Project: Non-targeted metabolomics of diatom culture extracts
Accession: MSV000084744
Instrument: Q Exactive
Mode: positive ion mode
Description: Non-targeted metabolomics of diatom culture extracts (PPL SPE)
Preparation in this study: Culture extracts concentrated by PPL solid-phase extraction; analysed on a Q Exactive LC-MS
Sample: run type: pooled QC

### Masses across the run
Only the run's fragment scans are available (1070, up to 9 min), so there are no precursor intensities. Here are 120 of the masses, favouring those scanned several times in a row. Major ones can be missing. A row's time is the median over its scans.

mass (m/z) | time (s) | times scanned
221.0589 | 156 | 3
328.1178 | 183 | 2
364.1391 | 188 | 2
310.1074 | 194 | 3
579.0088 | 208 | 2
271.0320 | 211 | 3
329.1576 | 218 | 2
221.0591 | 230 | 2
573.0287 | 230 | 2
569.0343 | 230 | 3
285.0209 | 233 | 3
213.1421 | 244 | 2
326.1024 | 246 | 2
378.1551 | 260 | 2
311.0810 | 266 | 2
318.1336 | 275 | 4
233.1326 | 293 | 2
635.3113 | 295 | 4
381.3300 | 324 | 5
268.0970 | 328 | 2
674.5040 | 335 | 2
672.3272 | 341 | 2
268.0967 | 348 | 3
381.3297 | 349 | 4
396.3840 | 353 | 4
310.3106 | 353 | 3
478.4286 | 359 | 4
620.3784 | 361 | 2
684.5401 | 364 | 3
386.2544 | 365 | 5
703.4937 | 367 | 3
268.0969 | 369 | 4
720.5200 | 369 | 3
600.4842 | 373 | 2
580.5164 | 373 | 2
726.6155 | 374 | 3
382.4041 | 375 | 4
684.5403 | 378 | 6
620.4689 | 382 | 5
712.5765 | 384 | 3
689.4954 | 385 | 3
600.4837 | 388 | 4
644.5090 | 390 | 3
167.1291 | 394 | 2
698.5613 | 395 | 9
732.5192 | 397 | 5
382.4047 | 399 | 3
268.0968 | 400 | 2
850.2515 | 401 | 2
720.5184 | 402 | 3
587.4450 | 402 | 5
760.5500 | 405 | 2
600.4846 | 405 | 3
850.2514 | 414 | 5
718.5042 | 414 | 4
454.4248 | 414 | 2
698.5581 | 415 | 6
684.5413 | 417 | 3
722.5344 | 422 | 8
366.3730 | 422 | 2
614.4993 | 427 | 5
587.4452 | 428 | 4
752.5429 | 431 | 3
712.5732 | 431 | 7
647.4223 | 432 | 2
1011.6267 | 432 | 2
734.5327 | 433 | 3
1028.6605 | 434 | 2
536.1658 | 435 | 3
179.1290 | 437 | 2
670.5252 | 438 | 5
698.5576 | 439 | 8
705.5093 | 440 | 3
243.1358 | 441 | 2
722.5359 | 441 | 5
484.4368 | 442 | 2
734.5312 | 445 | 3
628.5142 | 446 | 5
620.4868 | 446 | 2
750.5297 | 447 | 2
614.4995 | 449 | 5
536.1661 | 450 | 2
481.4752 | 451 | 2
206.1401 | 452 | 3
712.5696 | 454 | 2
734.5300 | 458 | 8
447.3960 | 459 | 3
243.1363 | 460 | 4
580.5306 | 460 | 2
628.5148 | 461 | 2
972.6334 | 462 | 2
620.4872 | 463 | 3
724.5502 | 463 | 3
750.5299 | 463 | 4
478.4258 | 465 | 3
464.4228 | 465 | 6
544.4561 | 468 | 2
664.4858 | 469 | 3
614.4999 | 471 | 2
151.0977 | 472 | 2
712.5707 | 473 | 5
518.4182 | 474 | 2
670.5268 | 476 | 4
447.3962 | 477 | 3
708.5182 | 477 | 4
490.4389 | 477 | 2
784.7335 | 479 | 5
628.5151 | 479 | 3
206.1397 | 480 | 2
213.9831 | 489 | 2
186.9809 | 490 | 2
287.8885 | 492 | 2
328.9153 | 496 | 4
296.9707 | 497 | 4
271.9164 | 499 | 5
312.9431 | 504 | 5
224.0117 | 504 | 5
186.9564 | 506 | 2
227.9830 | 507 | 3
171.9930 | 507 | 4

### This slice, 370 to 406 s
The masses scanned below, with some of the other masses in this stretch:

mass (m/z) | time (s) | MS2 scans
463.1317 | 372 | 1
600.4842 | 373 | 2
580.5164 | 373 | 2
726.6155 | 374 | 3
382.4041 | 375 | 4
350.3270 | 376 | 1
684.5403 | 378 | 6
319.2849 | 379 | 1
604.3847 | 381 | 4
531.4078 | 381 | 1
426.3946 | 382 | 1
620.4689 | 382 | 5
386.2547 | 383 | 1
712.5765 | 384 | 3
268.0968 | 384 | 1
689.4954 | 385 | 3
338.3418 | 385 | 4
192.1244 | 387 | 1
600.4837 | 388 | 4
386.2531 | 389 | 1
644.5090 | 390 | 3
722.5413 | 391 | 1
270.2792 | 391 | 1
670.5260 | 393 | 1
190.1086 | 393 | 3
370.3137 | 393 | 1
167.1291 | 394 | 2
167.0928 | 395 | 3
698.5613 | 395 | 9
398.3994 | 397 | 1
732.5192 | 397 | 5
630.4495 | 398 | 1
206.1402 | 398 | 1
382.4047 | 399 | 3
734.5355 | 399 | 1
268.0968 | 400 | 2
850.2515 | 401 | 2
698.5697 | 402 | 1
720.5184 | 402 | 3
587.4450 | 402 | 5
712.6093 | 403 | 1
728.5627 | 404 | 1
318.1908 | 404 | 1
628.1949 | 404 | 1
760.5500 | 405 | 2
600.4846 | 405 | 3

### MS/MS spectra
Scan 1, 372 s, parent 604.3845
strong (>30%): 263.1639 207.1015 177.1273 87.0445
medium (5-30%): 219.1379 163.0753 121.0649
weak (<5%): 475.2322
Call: Likely Cc1cc(CCC(=O)OCCOCCOCCOC(=O)CCc2cc(C)c(O)c(C(C)(C)C)c2)cc(C(C)(C)C)c1O (C34H50O8, [M+NH4]+). Likely class: Benzene and substituted derivatives.
Candidates for C34H50O8 [M+NH4]+, with the chance of each:
  Cc1cc(CCC(=O)OCCOCCOCCOC(=O)CCc2cc(C)c(O)c(C(C)(C)C)c2)cc(C(C)(C)C)c1O, p=0.85
  none of these, p=0.15
Assigned peaks:
  87.0445 = C4H7O2+
  121.0649 = C8H9O+
  163.0753 = C10H11O2+
  177.1273 = C12H17O+
  207.1015 = C12H15O3+
  219.1379 = C14H19O2+
  263.1639 = C16H23O3+

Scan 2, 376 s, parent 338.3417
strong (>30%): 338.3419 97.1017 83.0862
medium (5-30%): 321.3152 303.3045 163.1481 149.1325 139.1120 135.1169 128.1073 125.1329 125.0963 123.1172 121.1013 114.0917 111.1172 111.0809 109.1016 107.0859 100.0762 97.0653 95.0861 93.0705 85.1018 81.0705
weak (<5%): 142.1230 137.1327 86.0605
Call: C22H44NO+; most likely C22H43NO as [M+H]+. No structure assigned. Likely class: Fatty Acyls.
Assigned peaks:
  81.0705 = C6H9+
  83.0862 = C6H11+
  85.1018 = C6H13+
  86.0605 = C4H8NO+
  93.0705 = C7H9+
  95.0861 = C7H11+
  97.0653 = C6H9O+
  97.1017 = C7H13+
  100.0762 = C5H10NO+
  107.0859 = C8H11+
  109.1016 = C8H13+
  111.0809 = C7H11O+
  111.1172 = C8H15+
  114.0917 = C6H12NO+
  121.1013 = C9H13+
  123.1172 = C9H15+
  125.0963 = C8H13O+
  125.1329 = C9H17+
  128.1073 = C7H14NO+
  135.1169 = C10H15+
  137.1327 = C10H17+
  139.1120 = C9H15O+
  142.1230 = C8H16NO+
  149.1325 = C11H17+
  163.1481 = C12H19+
  303.3045 = C22H39+ loss of H2O + NH3
  321.3152 = C22H41O+ loss of NH3
  338.3419 = C22H44NO+ precursor

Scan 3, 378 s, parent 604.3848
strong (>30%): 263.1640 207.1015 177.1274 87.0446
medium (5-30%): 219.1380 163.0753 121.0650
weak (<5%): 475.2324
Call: Likely Cc1cc(CCC(=O)OCCOCCOCCOC(=O)CCc2cc(C)c(O)c(C(C)(C)C)c2)cc(C(C)(C)C)c1O (C34H50O8, [M+NH4]+). Likely class: Benzene and substituted derivatives.
Candidates for C34H50O8 [M+NH4]+, with the chance of each:
  Cc1cc(CCC(=O)OCCOCCOCCOC(=O)CCc2cc(C)c(O)c(C(C)(C)C)c2)cc(C(C)(C)C)c1O, p=0.85
  none of these, p=0.15
Assigned peaks:
  87.0446 = C4H7O2+
  121.0650 = C8H9O+
  163.0753 = C10H11O2+
  177.1274 = C12H17O+
  207.1015 = C12H15O3+
  219.1380 = C14H19O2+
  263.1640 = C16H23O3+

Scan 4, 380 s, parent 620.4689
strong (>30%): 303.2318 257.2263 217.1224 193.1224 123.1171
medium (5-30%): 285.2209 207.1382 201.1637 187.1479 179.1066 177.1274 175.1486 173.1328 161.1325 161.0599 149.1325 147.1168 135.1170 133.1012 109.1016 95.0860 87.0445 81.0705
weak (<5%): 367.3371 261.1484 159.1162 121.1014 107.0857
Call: Low-mass fragments fit 173.1328 C13H17+, 161.1325 C12H17+, 149.1325 C11H17+, 147.1168 C11H15+, 135.1170 C10H15+, 133.1012 C10H13+, 123.1171 C9H15+, 109.1016 C8H13+, 95.0860 C7H11+, 87.0445 C4H7O2+, 81.0705 C6H9+. Formula candidates: C40H62NO4+, score 0.31.

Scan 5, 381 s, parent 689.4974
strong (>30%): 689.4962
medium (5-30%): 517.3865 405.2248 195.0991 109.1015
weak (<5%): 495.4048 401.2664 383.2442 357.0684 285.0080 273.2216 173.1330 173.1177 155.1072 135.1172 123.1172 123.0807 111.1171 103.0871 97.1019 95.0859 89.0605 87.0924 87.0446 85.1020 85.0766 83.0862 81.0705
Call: Best ion formula, uncertain: C39H70NaO8+.
Assigned peaks:
  81.0705 = C6H9+
  83.0862 = C6H11+
  85.1020 = C6H13+
  87.0446 = C4H7O2+
  95.0859 = C7H11+
  97.1019 = C7H13+
  109.1015 = C8H13+
  111.1171 = C8H15+
  123.1172 = C9H15+
  135.1172 = C10H15+
  155.1072 = C9H15O2+
  173.1177 = C9H17O3+
  173.1330 = C13H17+
  195.0991 = C9H16NaO3+
  273.2216 = C19H29O+
  383.2442 = C21H35O6+
  405.2248 = C21H34NaO6+
  517.3865 = C30H54NaO5+
  689.4962 = C39H70NaO8+ precursor

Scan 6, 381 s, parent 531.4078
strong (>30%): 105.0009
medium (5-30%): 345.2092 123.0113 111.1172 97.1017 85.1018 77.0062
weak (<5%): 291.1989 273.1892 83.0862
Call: C30H59O5S+; most likely C30H58O5S as [M+H]+. No structure assigned. Likely class: Carboxylic acids and derivatives.
Candidates for C30H58O5S [M+H]+, with the chance of each:
  Didodecyl 3,3'-sulphinylbispropionate, CCCCCCCCCCCCOC(=O)CC[S+]([O-])CCC(=O)OCCCCCCCCCCCC, p=0.44
  CCCCCCCCCCCCOC(=O)CCSCCC(=O)OCCCCCCC(O)CCCCC, p=0.04
  CCCCCCCCCCCCOC(=O)CCSCC(O)C(=O)OCCCCCCCCCCCC, p=0.03
  CCCCCCCCCCCCOC(=O)CCSCCC(=O)OCCCCCCCCCCCCO (in silico), p=0.03
  none of these, p=0.46
Assigned peaks:
  77.0062 = C2H5OS+
  83.0862 = C6H11+
  85.1018 = C6H13+
  97.1017 = C7H13+
  105.0009 = C3H5O2S+
  111.1172 = C8H15+
  123.0113 = C3H7O3S+
  345.2092 = C18H33O4S+

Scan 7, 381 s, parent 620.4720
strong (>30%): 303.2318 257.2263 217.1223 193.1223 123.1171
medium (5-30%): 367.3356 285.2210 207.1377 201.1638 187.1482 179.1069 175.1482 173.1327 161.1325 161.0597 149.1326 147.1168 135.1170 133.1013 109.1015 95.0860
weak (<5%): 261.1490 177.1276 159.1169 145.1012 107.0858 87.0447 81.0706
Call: Formula candidates: C33H66NO9+, score 0.62. The first would be C33H62O9 as [M+NH4]+. Under C33H66NO9+: peaks explained: 303.2318 C20H31O2+, 285.2210 C20H29O+, 261.1490 C16H21O3+, 257.2263 C19H29+, 217.1223 C14H17O2+, 207.1377 C13H19O2+, 201.1638 C15H21+, 193.1223 C12H17O2+, 187.1482 C14H19+, 179.1069 C11H15O2+, 177.1276 C12H17O+, 175.1482 C13H19+, 173.1327 C13H17+, 161.1325 C12H17+, 161.0597 C10H9O2+, 159.1169 C12H15+, 149.1326 C11H17+, 147.1168 C11H15+, 135.1170 C10H15+, 133.1013 C10H13+, 123.1171 C9H15+, 109.1015 C8H13+, 95.0860 C7H11+, 87.0447 C4H7O2+, 81.0706 C6H9+.

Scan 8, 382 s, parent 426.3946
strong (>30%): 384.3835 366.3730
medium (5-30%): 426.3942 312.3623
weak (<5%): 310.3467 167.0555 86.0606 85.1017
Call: C26H52NO3+; most likely C26H51NO3 as [M+H]+. No structure assigned.
Assigned peaks:
  310.3467 = C21H44N+
  312.3623 = C21H46N+
  366.3730 = C24H48NO+ loss of C2H4O2
  384.3835 = C24H50NO2+ loss of C2H2O
  426.3942 = C26H52NO3+ precursor

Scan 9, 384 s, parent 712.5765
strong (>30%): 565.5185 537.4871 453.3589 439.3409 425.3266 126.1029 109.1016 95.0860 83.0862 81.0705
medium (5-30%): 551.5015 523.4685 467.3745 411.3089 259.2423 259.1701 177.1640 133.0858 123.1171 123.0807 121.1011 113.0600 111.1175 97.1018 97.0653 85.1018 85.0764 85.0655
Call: Low-mass fragments fit 126.1029 C6H12N3+, 123.1171 C9H15+, 121.1011 C9H13+, 113.0600 C6H9O2+, 111.1175 C8H15+, 109.1016 C8H13+, 97.1018 C7H13+, 97.0653 C6H9O+, 95.0860 C7H11+, 85.1018 C6H13+, 85.0764 C4H9N2+, 85.0655 C5H9O+, 83.0862 C6H11+, 81.0705 C6H9+.

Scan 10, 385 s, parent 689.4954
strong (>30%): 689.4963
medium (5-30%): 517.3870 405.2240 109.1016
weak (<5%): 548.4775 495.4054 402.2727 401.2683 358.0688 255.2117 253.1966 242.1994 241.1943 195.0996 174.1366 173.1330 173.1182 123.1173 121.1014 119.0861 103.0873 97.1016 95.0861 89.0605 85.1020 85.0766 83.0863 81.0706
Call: Best ion formula, uncertain: C39H70NaO8+.
Assigned peaks:
  81.0706 = C6H9+
  83.0863 = C6H11+
  85.1020 = C6H13+
  95.0861 = C7H11+
  97.1016 = C7H13+
  109.1016 = C8H13+
  119.0861 = C9H11+
  121.1014 = C9H13+
  123.1173 = C9H15+
  173.1182 = C9H17O3+
  173.1330 = C13H17+
  195.0996 = C9H16NaO3+
  253.1966 = C19H25+
  255.2117 = C19H27+
  401.2683 = C23H38NaO4+
  405.2240 = C21H34NaO6+
  517.3870 = C30H54NaO5+
  689.4963 = C39H70NaO8+ precursor

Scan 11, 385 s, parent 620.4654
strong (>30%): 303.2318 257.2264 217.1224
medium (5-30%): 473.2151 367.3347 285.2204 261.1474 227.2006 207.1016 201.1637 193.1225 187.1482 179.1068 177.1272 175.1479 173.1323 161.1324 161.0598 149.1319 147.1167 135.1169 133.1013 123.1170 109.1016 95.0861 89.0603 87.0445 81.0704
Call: Low-mass fragments fit 173.1323 C13H17+, 161.1324 C12H17+, 147.1167 C11H15+, 135.1169 C10H15+, 133.1013 C10H13+, 123.1170 C9H15+, 109.1016 C8H13+, 95.0861 C7H11+, 89.0603 C4H9O2+, 87.0445 C4H7O2+, 81.0704 C6H9+.

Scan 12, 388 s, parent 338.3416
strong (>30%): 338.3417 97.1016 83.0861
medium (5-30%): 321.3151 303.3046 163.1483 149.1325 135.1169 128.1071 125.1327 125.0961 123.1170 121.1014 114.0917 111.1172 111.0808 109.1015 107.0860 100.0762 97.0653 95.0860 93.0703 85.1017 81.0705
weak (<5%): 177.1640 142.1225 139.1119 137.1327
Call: C22H44NO+; most likely C22H43NO as [M+H]+. No structure assigned. Likely class: Fatty Acyls.
Assigned peaks:
  81.0705 = C6H9+
  83.0861 = C6H11+
  85.1017 = C6H13+
  93.0703 = C7H9+
  95.0860 = C7H11+
  97.0653 = C6H9O+
  97.1016 = C7H13+
  100.0762 = C5H10NO+
  107.0860 = C8H11+
  109.1015 = C8H13+
  111.0808 = C7H11O+
  111.1172 = C8H15+
  114.0917 = C6H12NO+
  121.1014 = C9H13+
  123.1170 = C9H15+
  125.0961 = C8H13O+
  125.1327 = C9H17+
  128.1071 = C7H14NO+
  135.1169 = C10H15+
  137.1327 = C10H17+
  139.1119 = C9H15O+
  142.1225 = C8H16NO+
  149.1325 = C11H17+
  163.1483 = C12H19+
  177.1640 = C13H21+
  303.3046 = C22H39+ loss of H2O + NH3
  321.3151 = C22H41O+ loss of NH3
  338.3417 = C22H44NO+ precursor

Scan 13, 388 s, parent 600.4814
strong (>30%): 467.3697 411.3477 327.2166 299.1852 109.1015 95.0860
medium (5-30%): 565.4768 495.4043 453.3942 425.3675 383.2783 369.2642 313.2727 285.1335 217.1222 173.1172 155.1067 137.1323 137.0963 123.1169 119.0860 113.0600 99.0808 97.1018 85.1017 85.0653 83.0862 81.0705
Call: Best ion formula, uncertain: C34H66NO7+.
Assigned peaks:
  81.0705 = C6H9+
  83.0862 = C6H11+
  85.0653 = C5H9O+
  85.1017 = C6H13+
  95.0860 = C7H11+
  97.1018 = C7H13+
  99.0808 = C6H11O+
  109.1015 = C8H13+
  113.0600 = C6H9O2+
  119.0860 = C9H11+
  123.1169 = C9H15+
  137.0963 = C9H13O+
  137.1323 = C10H17+
  155.1067 = C9H15O2+
  173.1172 = C9H17O3+
  217.1222 = C14H17O2+
  285.1335 = C14H21O6+
  299.1852 = C16H27O5+
  327.2166 = C18H31O5+
  369.2642 = C21H37O5+
  411.3477 = C25H47O4+
  453.3942 = C28H53O4+
  495.4043 = C30H55O5+

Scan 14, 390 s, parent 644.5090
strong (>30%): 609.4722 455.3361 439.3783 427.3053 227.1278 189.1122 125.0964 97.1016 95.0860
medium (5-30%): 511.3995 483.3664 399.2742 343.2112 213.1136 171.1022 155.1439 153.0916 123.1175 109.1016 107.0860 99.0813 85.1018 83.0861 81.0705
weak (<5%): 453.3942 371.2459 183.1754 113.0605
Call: Precursor loses H2O + NH3 to 609.4722. Formula candidates: C36H70NO8+, score 0.78. Under C36H70NO8+: peaks explained: 609.4722 C36H65O7+, 511.3995 C30H55O6+, 455.3361 C26H47O6+, 453.3942 C28H53O4+, 439.3783 C27H51O4+, 427.3053 C24H43O6+, 399.2742 C22H39O6+, 343.2112 C18H31O6+, 227.1278 C12H19O4+, 213.1136 C11H17O4+, 189.1122 C9H17O4+, 183.1754 C12H23O+, 171.1022 C9H15O3+, 155.1439 C10H19O+, 153.0916 C9H13O2+, 125.0964 C8H13O+, 123.1175 C9H15+, 113.0605 C6H9O2+, 109.1016 C8H13+, 107.0860 C8H11+, 99.0813 C6H11O+, 97.1016 C7H13+, 95.0860 C7H11+, 85.1018 C6H13+, 83.0861 C6H11+, 81.0705 C6H9+.

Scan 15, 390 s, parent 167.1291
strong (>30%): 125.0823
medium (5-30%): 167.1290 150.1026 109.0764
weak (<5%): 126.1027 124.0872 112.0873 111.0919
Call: C8H15N4+; most likely C8H14N4 as [M+H]+. No structure assigned.
Assigned peaks:
  109.0764 = C6H9N2+ loss of C2H6N2
  125.0823 = C5H9N4+ loss of C3H6
  126.1027 = C6H12N3+ loss of C2H3N
  150.1026 = C8H12N3+ loss of NH3
  167.1290 = C8H15N4+ precursor

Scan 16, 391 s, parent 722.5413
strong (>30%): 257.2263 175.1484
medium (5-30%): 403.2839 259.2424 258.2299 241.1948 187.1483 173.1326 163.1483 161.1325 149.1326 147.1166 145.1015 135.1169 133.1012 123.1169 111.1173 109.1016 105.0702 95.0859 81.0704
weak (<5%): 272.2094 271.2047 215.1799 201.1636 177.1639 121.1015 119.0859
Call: Low-mass fragments fit 173.1326 C13H17+, 163.1483 C12H19+, 161.1325 C12H17+, 149.1326 C11H17+, 147.1166 C11H15+, 145.1015 C11H13+, 135.1169 C10H15+, 133.1012 C10H13+, 123.1169 C9H15+, 111.1173 C8H15+, 109.1016 C8H13+, 105.0702 C8H9+, 95.0859 C7H11+, 81.0704 C6H9+.

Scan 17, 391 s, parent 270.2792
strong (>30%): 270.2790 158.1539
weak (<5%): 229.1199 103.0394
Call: Composition C17H36NO+; not identified further.
Candidates for C17H35NO [M+H]+, with the chance of each:
  N-octylnonanamide, CCCCCCCCNC(=O)CCCCCCCC, p=0.21
  none of these, p=0.79
Assigned peaks:
  158.1539 = C9H20NO+
  270.2790 = C17H36NO+ precursor

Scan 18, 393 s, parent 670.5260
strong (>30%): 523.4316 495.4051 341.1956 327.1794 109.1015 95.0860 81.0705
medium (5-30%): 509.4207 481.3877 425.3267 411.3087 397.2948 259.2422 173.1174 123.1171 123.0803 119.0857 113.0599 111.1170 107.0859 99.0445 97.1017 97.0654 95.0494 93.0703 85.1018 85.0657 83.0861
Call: Best ion formula, uncertain: C38H72NO8+.
Assigned peaks:
  81.0705 = C6H9+
  83.0861 = C6H11+
  85.0657 = C5H9O+
  85.1018 = C6H13+
  93.0703 = C7H9+
  95.0494 = C6H7O+
  95.0860 = C7H11+
  97.0654 = C6H9O+
  97.1017 = C7H13+
  99.0445 = C5H7O2+
  107.0859 = C8H11+
  109.1015 = C8H13+
  111.1170 = C8H15+
  113.0599 = C6H9O2+
  119.0857 = C9H11+
  123.0803 = C8H11O+
  123.1171 = C9H15+
  173.1174 = C9H17O3+
  259.2422 = C19H31+
  341.1956 = C18H29O6+
  397.2948 = C23H41O5+
  425.3267 = C25H45O5+
  495.4051 = C30H55O5+
  509.4207 = C31H57O5+

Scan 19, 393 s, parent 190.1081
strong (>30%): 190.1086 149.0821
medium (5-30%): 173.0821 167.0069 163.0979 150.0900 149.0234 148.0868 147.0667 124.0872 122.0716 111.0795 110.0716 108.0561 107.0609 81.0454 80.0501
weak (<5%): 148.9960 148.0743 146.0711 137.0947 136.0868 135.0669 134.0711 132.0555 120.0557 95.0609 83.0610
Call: Composition C9H12N5+; not identified further.
Assigned peaks:
  80.0501 = C5H6N+
  81.0454 = C4H5N2+
  95.0609 = C5H7N2+ loss of C4H5N3
  107.0609 = C6H7N2+ loss of C3H5N3
  108.0561 = C5H6N3+ loss of C4H6N2
  110.0716 = C5H8N3+ loss of C4H4N2
  122.0716 = C6H8N3+ loss of C3H4N2
  124.0872 = C6H10N3+ loss of C3H2N2
  132.0555 = C7H6N3+ loss of C2H6N2
  136.0868 = C7H10N3+ loss of C2H2N2
  147.0667 = C7H7N4+ loss of C2H5N
  148.0868 = C8H10N3+ loss of CH2N2
  149.0821 = C7H9N4+ loss of C2H3N
  150.0900 = C7H10N4+•
  163.0979 = C8H11N4+ loss of HCN
  173.0821 = C9H9N4+ loss of NH3
  190.1086 = C9H12N5+ precursor

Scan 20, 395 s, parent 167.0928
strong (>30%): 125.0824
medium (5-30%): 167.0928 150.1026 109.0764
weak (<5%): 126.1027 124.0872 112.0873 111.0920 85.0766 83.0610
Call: C7H11N4O+; most likely C7H10N4O as [M+H]+. No structure assigned. Likely class: Organonitrogen compounds.
Candidates for C7H10N4O [M+H]+, with the chance of each:
  CC(=O)Nc1nc(C)nc(C)n1 (in silico), p=0.06
  CC(=O)Nc1nnc(C)c(C)n1 (in silico), p=0.05
  N-[6-(methylamino)pyrimidin-4-yl]acetamide, CNc1cc(NC(C)=O)ncn1, p=0.04
  none of these, p=0.85
Assigned peaks:
  109.0764 = C6H9N2+ loss of CH2N2O
  124.0872 = C6H10N3+ loss of HNCO
  125.0824 = C5H9N4+ loss of C2H2O
  167.0928 = C7H11N4O+ precursor

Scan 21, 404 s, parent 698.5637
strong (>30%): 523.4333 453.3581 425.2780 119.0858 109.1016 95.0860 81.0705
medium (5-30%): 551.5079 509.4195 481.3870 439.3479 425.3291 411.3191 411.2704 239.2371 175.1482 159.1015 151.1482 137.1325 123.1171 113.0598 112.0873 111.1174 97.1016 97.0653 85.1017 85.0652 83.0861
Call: Low-mass fragments fit 151.1482 C11H19+, 137.1325 C10H17+, 123.1171 C9H15+, 119.0858 C9H11+, 112.0873 C5H10N3+, 111.1174 C8H15+, 109.1016 C8H13+, 97.1016 C7H13+, 97.0653 C6H9O+, 95.0860 C7H11+, 85.1017 C6H13+, 85.0652 C5H9O+, 83.0861 C6H11+, 81.0705 C6H9+.

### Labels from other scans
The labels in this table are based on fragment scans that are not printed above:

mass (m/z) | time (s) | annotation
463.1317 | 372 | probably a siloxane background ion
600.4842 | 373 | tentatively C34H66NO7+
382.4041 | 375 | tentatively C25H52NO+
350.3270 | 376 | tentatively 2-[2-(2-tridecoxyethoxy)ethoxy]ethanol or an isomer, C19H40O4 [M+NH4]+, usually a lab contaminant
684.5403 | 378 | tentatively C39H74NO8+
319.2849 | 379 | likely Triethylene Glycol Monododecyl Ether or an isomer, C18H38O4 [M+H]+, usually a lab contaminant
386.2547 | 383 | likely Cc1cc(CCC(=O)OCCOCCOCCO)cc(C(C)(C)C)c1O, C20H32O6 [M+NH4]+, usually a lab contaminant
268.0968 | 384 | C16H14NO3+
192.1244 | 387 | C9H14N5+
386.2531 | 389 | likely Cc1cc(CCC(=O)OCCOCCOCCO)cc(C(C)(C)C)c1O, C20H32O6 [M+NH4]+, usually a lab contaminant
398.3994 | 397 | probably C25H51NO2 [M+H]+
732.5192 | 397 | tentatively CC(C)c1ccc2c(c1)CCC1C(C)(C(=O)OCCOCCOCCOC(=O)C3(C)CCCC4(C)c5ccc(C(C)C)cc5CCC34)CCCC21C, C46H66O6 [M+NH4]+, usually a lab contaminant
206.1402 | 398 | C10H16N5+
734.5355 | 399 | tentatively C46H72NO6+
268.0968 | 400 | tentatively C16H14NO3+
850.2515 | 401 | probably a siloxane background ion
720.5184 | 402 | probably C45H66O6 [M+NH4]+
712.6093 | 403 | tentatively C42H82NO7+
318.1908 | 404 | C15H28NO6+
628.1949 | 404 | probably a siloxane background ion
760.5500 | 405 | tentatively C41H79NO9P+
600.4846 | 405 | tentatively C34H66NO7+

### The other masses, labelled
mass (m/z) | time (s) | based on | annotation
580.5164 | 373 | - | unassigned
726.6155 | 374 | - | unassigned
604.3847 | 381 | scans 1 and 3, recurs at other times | likely Cc1cc(CCC(=O)OCCOCCOCCOC(=O)CCc2cc(C)c(O)c(C(C)(C)C)c2)cc(C(C)(C)C)c1O, C34H50O8 [M+NH4]+, usually a lab contaminant (perhaps background, or a peak's tail)
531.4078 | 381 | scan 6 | probably C30H58O5S [M+H]+
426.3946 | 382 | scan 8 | probably C26H51NO3 [M+H]+
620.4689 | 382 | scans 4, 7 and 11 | unassigned
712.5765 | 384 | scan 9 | unassigned
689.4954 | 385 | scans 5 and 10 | tentatively C39H70NaO8+
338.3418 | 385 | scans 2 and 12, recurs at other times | probably C22H43NO [M+H]+ (perhaps background, or a peak's tail)
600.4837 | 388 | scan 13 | tentatively C34H66NO7+
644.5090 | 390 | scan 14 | unassigned
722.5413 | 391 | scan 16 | unassigned
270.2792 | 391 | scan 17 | C17H36NO+
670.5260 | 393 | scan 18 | tentatively C38H72NO8+
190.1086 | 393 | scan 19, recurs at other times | C9H12N5+ (perhaps background, or a peak's tail)
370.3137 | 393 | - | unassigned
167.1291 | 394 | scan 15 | probably C8H14N4 [M+H]+
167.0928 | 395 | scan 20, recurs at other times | probably C7H10N4O [M+H]+ (perhaps background, or a peak's tail)
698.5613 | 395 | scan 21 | unassigned
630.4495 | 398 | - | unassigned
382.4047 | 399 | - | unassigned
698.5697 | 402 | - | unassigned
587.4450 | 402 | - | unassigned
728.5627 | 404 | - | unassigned